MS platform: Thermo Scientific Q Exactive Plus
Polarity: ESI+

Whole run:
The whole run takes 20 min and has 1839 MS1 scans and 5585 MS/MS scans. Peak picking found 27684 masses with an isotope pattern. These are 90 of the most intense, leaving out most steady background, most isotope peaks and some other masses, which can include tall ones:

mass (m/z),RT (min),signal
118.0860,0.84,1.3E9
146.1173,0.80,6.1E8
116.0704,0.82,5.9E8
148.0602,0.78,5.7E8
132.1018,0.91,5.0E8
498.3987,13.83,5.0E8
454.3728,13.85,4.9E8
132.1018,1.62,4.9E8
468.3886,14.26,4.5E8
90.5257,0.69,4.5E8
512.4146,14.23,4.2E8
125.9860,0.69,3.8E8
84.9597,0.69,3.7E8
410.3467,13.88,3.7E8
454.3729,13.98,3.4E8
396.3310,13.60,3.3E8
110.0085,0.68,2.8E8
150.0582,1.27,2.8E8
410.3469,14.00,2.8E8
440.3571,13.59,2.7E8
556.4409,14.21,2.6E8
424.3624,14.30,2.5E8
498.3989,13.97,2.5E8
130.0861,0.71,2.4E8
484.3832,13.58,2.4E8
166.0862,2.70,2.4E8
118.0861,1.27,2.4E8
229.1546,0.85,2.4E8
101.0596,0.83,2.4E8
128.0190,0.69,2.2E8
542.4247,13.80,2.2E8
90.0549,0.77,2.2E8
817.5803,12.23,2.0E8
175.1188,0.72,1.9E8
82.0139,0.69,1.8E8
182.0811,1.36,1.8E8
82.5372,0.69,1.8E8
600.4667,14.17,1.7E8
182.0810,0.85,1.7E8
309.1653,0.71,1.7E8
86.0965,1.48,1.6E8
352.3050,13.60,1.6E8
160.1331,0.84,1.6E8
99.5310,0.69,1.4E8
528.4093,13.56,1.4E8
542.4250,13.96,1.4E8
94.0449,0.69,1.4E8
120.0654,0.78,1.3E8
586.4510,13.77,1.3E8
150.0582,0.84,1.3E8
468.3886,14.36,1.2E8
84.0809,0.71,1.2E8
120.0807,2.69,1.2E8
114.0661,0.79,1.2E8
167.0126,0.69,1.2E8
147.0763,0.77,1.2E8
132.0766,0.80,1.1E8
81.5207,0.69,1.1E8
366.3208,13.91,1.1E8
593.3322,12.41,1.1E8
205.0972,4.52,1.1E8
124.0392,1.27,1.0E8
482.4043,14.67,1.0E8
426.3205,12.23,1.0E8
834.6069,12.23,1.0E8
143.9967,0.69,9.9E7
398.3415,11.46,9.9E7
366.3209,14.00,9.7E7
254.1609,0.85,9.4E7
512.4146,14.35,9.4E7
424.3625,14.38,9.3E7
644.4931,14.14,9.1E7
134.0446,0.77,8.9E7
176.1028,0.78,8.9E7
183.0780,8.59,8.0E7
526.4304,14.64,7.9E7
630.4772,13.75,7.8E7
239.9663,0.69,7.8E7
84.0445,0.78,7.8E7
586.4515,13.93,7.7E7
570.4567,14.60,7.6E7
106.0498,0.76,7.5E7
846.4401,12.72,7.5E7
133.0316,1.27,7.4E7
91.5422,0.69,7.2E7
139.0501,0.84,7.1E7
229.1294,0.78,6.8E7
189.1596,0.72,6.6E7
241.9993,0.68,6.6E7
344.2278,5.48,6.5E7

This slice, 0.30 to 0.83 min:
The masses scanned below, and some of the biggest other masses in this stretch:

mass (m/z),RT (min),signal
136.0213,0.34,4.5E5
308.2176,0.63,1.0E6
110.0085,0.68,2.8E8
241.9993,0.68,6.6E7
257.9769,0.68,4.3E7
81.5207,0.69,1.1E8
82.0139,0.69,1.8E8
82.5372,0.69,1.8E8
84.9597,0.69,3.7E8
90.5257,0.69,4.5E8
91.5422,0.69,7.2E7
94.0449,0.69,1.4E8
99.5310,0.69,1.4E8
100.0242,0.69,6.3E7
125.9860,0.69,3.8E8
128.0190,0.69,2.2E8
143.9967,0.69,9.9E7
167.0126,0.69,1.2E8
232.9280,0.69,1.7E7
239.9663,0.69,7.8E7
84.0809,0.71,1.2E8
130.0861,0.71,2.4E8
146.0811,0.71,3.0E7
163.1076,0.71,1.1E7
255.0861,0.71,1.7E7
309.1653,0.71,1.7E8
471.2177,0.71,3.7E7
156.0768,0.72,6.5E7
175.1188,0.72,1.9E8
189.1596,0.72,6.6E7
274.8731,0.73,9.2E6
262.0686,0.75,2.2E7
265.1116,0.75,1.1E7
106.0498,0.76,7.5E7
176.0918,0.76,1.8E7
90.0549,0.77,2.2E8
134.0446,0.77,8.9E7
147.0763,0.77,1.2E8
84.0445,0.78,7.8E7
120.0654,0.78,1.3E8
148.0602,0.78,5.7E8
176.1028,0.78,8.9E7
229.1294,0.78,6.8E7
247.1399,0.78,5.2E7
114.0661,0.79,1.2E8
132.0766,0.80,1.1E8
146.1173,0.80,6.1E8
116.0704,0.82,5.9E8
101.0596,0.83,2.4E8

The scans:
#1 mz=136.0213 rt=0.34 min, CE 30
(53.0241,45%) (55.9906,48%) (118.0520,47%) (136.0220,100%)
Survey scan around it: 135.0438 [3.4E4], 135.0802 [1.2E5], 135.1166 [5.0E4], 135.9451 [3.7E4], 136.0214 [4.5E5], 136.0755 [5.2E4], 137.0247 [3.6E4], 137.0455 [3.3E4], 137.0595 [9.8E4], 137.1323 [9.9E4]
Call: Ion formula probably C7H6NS+. Much of the strong signal is not assigned to this ion.

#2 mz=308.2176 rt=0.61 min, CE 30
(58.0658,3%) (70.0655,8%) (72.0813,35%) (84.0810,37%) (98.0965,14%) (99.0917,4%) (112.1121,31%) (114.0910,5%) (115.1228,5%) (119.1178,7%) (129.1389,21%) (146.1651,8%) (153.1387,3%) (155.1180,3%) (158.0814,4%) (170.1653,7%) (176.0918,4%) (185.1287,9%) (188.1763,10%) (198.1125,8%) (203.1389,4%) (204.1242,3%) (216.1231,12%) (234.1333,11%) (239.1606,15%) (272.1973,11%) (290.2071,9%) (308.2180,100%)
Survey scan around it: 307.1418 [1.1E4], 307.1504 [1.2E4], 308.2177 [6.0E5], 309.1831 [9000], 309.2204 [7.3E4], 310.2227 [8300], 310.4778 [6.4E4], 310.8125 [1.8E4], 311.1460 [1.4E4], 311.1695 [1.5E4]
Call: Ion C13H30N3O5+, likely [M+H]+ of C13H29N3O5; structure open.
Fragment ions: m/z 308.2180 C13H30N3O5+ (precursor); m/z 290.2071 C13H28N3O4+; m/z 272.1973 C13H26N3O3+; m/z 239.1606 C9H23N2O5+; m/z 234.1333 C10H20NO5+; m/z 216.1231 C10H18NO4+; m/z 203.1389 C9H19N2O3+; m/z 198.1125 C10H16NO3+; m/z 188.1763 C9H22N3O+; m/z 176.0918 C7H14NO4+; m/z 170.1653 C9H20N3+; m/z 158.0814 C7H12NO3+; m/z 155.1180 C8H15N2O+; m/z 153.1387 C9H17N2+; m/z 146.1651 C7H20N3+; m/z 129.1389 C7H17N2+; m/z 119.1178 C5H15N2O+; m/z 115.1228 C6H15N2+; m/z 114.0910 C6H12NO+; m/z 112.1121 C7H14N+; m/z 99.0917 C5H11N2+; m/z 98.0965 C6H12N+; m/z 84.0810 C5H10N+; m/z 72.0813 C4H10N+; m/z 70.0655 C4H8N+; m/z 58.0658 C3H8N+

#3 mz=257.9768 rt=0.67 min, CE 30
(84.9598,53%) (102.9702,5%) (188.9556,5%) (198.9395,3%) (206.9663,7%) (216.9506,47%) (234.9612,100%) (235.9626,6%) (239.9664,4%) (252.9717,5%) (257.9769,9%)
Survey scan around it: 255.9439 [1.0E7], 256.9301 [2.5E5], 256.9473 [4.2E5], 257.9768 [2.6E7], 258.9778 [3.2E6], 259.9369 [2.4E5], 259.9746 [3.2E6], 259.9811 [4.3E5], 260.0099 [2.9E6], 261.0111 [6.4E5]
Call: Reads as inorganic or metal-containing ion.

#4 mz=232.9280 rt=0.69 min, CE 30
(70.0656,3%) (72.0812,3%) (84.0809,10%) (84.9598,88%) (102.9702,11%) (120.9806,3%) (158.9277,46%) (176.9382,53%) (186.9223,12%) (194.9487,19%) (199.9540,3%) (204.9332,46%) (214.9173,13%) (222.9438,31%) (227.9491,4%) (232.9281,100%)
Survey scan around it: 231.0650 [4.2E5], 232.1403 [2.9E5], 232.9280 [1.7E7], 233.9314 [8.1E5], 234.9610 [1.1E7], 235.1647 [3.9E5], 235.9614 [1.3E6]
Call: Reads as inorganic or metal-containing ion.

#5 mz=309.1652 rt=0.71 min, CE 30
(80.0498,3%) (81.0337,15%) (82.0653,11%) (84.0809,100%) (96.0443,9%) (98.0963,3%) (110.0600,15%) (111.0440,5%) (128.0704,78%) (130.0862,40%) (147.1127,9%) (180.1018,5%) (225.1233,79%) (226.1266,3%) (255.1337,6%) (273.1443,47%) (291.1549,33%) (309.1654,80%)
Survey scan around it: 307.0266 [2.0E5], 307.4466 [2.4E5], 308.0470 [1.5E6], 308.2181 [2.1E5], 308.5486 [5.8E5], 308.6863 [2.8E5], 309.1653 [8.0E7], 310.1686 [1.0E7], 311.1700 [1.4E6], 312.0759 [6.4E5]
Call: fructosyl-lysine, C12H24N2O7, [M+H]+, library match (level 2). SMILES NC(CCCCNCC(=O)C(O)C(O)C(O)CO)C(=O)O.
Fragment ions: m/z 309.1654 C12H25N2O7+ (precursor); m/z 291.1549 C12H23N2O6+; m/z 273.1443 C12H21N2O5+; m/z 255.1337 C12H19N2O4+; m/z 225.1233 C11H17N2O3+; m/z 180.1018 C10H14NO2+; m/z 147.1127 C6H15N2O2+ (piece *NCCCCC(N)C(=O)O); m/z 130.0862 C6H12NO2+ (piece *CCCCC(N)C(=O)O); m/z 128.0704 C6H10NO2+; m/z 111.0440 C6H7O2+; m/z 110.0600 C6H8NO+; m/z 98.0963 C6H12N+; m/z 96.0443 C5H6NO+; m/z 84.0809 C5H10N+; m/z 82.0653 C5H8N+; m/z 81.0337 C5H5O+; m/z 80.0498 C5H6N+

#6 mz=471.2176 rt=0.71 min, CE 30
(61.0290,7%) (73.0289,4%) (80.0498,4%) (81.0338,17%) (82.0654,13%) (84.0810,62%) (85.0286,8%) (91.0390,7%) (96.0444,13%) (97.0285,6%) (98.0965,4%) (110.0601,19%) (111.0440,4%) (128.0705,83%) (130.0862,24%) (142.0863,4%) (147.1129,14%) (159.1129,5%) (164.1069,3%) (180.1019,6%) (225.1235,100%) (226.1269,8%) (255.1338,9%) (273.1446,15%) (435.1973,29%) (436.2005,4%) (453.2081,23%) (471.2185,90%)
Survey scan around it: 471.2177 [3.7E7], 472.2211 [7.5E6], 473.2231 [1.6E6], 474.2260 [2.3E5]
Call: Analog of fructosyl-lysine (NC(CCCCNCC(=O)C(O)C(O)C(O)CO)C(=O)O); mass difference +162.0528, +C6H10O5. (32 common, 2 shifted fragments) That gives C18H34N2O12 ([M+H]+). The scaffold is a hypothesis.
Fragment ions: m/z 471.2185 C18H35N2O12+ (precursor); m/z 453.2081 C18H33N2O11+; m/z 435.1973 C18H31N2O10+; m/z 273.1446 C12H21N2O5+; m/z 255.1338 C12H19N2O4+; m/z 225.1235 C11H17N2O3+; m/z 180.1019 C10H14NO2+; m/z 164.1069 C10H14NO+; m/z 147.1129 C6H15N2O2+; m/z 142.0863 C7H12NO2+; m/z 130.0862 C6H12NO2+; m/z 128.0705 C6H10NO2+; m/z 111.0440 C6H7O2+; m/z 110.0601 C6H8NO+; m/z 98.0965 C6H12N+; m/z 97.0285 C5H5O2+; m/z 96.0444 C5H6NO+; m/z 85.0286 C4H5O2+; m/z 84.0810 C5H10N+; m/z 82.0654 C5H8N+; m/z 81.0338 C5H5O+; m/z 80.0498 C5H6N+

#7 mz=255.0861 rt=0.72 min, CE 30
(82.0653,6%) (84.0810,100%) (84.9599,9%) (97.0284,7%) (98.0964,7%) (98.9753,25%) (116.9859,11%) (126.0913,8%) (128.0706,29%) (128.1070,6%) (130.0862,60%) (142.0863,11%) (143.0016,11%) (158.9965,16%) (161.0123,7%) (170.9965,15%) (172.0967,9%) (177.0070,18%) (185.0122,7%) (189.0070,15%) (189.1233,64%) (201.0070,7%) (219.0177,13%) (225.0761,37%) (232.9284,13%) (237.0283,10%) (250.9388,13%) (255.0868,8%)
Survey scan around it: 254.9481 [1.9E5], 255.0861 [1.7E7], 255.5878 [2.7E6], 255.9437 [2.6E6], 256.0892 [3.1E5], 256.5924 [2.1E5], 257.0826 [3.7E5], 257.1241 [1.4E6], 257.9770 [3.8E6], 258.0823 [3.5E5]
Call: Losses from the precursor: CH2O to 225.0761. By mass alone: 97.0284 C5H5O2+, 84.0810 C5H10N+, 82.0653 C5H8N+. Formula: undetermined. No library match.

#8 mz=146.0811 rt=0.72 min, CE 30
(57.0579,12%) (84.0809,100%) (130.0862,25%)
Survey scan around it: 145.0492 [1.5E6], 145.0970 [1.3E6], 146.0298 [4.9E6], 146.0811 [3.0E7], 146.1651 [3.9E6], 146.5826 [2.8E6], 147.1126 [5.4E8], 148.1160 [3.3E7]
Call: Ion formula C6H12NO3+; adduct and structure open.
Fragment ions: m/z 84.0809 C5H10N+

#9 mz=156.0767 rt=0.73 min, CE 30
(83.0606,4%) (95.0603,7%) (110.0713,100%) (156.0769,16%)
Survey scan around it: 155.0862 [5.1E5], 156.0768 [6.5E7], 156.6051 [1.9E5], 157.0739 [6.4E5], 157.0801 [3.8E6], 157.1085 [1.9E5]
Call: Ion formula C6H10N3O2+; adduct and structure open.
Fragment ions: m/z 156.0769 C6H10N3O2+ (precursor); m/z 110.0713 C5H8N3+; m/z 95.0603 C5H7N2+

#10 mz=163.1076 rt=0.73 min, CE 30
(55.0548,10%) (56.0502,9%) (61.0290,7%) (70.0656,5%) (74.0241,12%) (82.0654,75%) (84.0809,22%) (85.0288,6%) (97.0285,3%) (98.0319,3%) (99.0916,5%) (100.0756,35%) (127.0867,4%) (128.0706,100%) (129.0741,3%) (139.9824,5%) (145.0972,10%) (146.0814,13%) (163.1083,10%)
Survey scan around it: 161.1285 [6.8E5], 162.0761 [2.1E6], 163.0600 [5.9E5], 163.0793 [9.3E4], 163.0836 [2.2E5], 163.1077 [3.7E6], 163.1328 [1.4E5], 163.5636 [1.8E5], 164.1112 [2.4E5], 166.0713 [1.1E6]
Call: Level 2: 5-hydroxylysine | C6H14N2O3 | [M+H]+ | NCC(O)CCC(N)C(=O)O.
Fragment ions: m/z 163.1083 C6H15N2O3+ (precursor); m/z 146.0814 C6H12NO3+; m/z 145.0972 C6H13N2O2+; m/z 128.0706 C6H10NO2+; m/z 127.0867 C6H11N2O+; m/z 100.0756 C5H10NO+; m/z 99.0916 C5H11N2+; m/z 85.0288 C4H5O2+; m/z 84.0809 C5H10N+; m/z 82.0654 C5H8N+; m/z 74.0241 C2H4NO2+; m/z 70.0656 C4H8N+; m/z 56.0502 C3H6N+; m/z 55.0548 C4H7+

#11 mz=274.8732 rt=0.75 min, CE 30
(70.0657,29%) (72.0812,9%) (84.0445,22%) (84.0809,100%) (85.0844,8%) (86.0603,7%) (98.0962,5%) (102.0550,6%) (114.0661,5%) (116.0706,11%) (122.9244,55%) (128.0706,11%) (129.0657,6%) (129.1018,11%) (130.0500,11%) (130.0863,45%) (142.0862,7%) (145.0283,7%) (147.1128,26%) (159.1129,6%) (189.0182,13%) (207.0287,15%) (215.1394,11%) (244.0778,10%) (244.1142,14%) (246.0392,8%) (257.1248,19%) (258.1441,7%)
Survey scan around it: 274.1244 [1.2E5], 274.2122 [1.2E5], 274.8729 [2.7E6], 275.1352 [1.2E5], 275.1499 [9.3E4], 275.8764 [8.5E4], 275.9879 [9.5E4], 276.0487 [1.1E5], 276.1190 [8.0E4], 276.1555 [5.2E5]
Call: By mass alone: 72.0812 C4H10N+, 70.0657 C4H8N+. Formula: undetermined. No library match.

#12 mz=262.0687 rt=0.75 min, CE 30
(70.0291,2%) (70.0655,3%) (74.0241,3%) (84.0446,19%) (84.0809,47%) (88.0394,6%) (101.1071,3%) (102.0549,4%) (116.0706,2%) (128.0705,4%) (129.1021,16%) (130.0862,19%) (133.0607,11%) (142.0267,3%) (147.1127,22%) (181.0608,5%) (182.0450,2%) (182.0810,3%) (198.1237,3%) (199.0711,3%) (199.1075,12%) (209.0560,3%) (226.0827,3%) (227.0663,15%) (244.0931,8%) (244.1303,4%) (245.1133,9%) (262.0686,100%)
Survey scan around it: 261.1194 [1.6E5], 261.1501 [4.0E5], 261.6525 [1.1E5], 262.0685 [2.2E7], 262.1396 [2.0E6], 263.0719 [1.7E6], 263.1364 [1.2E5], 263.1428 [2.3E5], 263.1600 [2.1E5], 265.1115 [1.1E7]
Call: Ion formula C8H17KNO6+; adduct and structure open. This ion alone may not settle the call.

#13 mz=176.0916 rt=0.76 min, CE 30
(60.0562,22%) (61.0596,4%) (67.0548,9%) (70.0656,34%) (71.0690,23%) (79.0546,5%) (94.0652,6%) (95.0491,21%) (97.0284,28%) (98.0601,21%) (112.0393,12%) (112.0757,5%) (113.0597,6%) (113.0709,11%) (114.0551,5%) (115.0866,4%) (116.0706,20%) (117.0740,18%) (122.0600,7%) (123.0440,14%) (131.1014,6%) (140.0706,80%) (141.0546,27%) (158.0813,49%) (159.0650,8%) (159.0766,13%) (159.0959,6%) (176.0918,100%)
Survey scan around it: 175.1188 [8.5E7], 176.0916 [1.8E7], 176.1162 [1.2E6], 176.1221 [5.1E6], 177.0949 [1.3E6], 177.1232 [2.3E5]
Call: Ion C7H14NO4+, likely [M+H]+ of C7H13NO4; structure open.
Possible structures for C7H13NO4 [M+H]+ (probability): Calistegin B2, OC1C2CCC(O)(N2)C(O)C1O: 8%; 2-[(2S,4S,5S)-5-amino-4-hydroxyoxan-2-yl]acetic acid, NC1COC(CC(=O)O)CC1O: 4%; not listed: 88%
Fragment ions: m/z 176.0918 C7H14NO4+ (precursor); m/z 159.0650 C7H11O4+; m/z 158.0813 C7H12NO3+; m/z 141.0546 C7H9O3+; m/z 140.0706 C7H10NO2+; m/z 123.0440 C7H7O2+; m/z 122.0600 C7H8NO+; m/z 116.0706 C5H10NO2+; m/z 114.0551 C5H8NO2+; m/z 113.0597 C6H9O2+; m/z 112.0757 C6H10NO+; m/z 112.0393 C5H6NO2+; m/z 98.0601 C5H8NO+; m/z 97.0284 C5H5O2+; m/z 95.0491 C6H7O+; m/z 94.0652 C6H8N+; m/z 79.0546 C6H7+; m/z 70.0656 C4H8N+; m/z 67.0548 C5H7+

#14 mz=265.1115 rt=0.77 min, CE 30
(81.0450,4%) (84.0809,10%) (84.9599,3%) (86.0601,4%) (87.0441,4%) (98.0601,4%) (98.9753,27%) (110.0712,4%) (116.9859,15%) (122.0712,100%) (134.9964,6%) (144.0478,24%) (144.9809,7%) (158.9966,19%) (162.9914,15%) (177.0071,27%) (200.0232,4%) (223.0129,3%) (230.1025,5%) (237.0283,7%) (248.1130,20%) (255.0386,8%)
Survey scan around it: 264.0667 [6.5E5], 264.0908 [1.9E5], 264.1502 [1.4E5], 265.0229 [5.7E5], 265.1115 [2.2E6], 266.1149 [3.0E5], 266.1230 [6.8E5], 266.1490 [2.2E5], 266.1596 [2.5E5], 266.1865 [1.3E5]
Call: Ion formula C12H17N4OS+; adduct and structure open.
Fragment ions: m/z 144.0478 C6H10NOS+; m/z 122.0712 C6H8N3+; m/z 84.0809 C5H10N+

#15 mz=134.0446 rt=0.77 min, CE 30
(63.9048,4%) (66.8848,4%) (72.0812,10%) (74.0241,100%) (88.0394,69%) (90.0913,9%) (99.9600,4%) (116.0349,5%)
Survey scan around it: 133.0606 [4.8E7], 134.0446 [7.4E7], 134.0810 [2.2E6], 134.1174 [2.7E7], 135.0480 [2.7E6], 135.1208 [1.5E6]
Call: Aspartic acid, NC(CC(=O)O)C(=O)O; C4H7NO4, [M+H]+. No standard was run.
Possible structures for C4H7NO4 [M+H]+ (probability): Aspartic acid, NC(CC(=O)O)C(=O)O: 96%; not listed: 4%
Fragment ions: m/z 116.0349 C4H6NO3+; m/z 88.0394 C3H6NO2+; m/z 74.0241 C2H4NO2+

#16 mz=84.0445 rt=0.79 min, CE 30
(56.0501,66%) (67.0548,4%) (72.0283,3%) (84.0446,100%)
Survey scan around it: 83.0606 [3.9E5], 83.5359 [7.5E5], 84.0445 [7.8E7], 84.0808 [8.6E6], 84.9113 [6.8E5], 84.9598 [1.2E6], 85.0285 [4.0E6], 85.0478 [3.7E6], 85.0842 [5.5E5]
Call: Ion formula C4H6NO+; adduct and structure open. May be an in-source fragment.
Fragment ions: m/z 84.0446 C4H6NO+ (precursor); m/z 56.0501 C3H6N+

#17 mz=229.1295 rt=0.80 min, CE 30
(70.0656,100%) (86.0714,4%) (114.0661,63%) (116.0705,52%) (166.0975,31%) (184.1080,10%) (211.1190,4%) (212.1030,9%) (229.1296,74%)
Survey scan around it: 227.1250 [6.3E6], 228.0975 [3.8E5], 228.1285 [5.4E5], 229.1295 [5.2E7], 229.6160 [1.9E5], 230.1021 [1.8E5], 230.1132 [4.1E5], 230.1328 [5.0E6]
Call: Neutral formula C9H16N4O3 ([M+H]+); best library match N(delta)-(5-Methyl-4-oxo-2-imidazolin-2-yl)ornithine, SMILES CC1N=C(NCCCC(N)C(=O)O)NC1=O. The spectrum does not separate it from Cc1[nH]c(NCCCC(N)C(=O)O)nc1O.
Fragment ions: m/z 229.1296 C9H17N4O3+ (precursor); m/z 212.1030 C9H14N3O3+; m/z 211.1190 C9H15N4O2+; m/z 184.1080 C8H14N3O2+; m/z 166.0975 C8H12N3O+; m/z 116.0705 C5H10NO2+; m/z 114.0661 C4H8N3O+; m/z 86.0714 C3H8N3+; m/z 70.0656 C4H8N+

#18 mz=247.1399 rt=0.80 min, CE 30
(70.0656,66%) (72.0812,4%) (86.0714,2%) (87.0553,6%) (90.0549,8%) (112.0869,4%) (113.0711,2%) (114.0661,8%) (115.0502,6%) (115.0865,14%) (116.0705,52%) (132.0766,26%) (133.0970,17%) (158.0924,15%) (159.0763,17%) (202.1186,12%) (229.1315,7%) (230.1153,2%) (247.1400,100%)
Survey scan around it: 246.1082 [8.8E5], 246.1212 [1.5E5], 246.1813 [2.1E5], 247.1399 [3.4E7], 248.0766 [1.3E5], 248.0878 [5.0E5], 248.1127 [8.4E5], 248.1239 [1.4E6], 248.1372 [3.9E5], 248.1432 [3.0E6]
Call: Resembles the [M+H]+ spectrum of Targinine (CN=C(N)NCCCC(N)C(=O)O, m/z 189.1346); the precursor differs by +C2H2O2. 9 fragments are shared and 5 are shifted. So [M+H]+ of C9H18N4O4. The scaffold is a hypothesis.
Fragment ions: m/z 247.1400 C9H19N4O4+ (precursor); m/z 202.1186 C8H16N3O3+; m/z 158.0924 C6H12N3O2+; m/z 132.0766 C4H10N3O2+; m/z 116.0705 C5H10NO2+; m/z 115.0865 C5H11N2O+; m/z 115.0502 C4H7N2O2+; m/z 112.0869 C5H10N3+; m/z 72.0812 C4H10N+; m/z 70.0656 C4H8N+

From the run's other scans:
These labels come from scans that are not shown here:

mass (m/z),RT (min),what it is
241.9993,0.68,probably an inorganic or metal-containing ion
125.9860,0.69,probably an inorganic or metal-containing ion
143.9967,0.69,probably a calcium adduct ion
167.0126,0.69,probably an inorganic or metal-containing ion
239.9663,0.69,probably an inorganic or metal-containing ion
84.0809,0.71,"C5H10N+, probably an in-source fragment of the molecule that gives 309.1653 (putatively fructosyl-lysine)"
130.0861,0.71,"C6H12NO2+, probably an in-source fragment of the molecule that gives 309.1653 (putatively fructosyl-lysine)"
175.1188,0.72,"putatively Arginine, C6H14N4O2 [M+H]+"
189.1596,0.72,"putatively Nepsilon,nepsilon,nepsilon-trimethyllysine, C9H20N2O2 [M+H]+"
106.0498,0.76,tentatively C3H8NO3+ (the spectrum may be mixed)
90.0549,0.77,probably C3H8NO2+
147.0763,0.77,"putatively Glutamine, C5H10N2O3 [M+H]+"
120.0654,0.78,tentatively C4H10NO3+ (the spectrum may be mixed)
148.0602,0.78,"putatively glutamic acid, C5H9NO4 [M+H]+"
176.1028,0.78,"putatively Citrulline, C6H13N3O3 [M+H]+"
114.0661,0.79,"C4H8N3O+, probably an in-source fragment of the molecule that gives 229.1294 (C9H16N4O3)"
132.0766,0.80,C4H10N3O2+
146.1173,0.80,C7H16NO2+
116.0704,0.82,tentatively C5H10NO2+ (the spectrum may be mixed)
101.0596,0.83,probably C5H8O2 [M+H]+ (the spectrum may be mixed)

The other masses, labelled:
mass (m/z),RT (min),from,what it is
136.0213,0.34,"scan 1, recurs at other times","tentatively C7H6NS+ (the spectrum may be mixed) (perhaps background, or a peak's tail)"
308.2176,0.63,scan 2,probably C13H29N3O5 [M+H]+
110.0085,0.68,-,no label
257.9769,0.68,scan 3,probably an inorganic or metal-containing ion
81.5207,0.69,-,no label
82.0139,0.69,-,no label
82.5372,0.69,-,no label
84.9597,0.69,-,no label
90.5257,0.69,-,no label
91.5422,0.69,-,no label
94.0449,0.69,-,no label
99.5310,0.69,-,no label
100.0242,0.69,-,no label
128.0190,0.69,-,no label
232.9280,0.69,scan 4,probably an inorganic or metal-containing ion
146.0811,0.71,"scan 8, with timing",probably [M+H-NH3]+ of the molecule that gives 163.1076 (putatively 5-hydroxylysine)
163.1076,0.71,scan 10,"putatively 5-hydroxylysine, C6H14N2O3 [M+H]+"
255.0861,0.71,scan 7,no label
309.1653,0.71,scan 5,"putatively fructosyl-lysine, C12H24N2O7 [M+H]+"
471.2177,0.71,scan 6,probably C18H34N2O12 [M+H]+
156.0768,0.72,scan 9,C6H10N3O2+
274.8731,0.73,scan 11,no label
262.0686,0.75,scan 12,probably C8H17KNO6+
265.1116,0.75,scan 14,C12H17N4OS+
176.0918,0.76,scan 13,probably C7H13NO4 [M+H]+
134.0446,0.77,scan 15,"Aspartic acid, C4H7NO4 [M+H]+"
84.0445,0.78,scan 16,probably C4H6NO+
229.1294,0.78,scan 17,"putatively N(delta)-(5-Methyl-4-oxo-2-imidazolin-2-yl)ornithine or an isomer, C9H16N4O3 [M+H]+"
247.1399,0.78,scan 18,probably C9H18N4O4 [M+H]+

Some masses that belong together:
- At 0.71 min, 3 masses probably come from one molecule, putatively fructosyl-lysine (C12H24N2O7): 309.1653 [M+H]+, 84.0809 fragment and 130.0861 fragment.
- At 0.71 min, 2 masses probably come from one molecule, putatively 5-hydroxylysine (C6H14N2O3): 163.1076 [M+H]+ and 146.0811 [M+H-NH3]+.
- At 0.78 min, 2 masses probably come from one molecule, putatively N(delta)-(5-Methyl-4-oxo-2-imidazolin-2-yl)ornithine or an isomer (C9H16N4O3): 229.1294 [M+H]+ and 114.0661 fragment.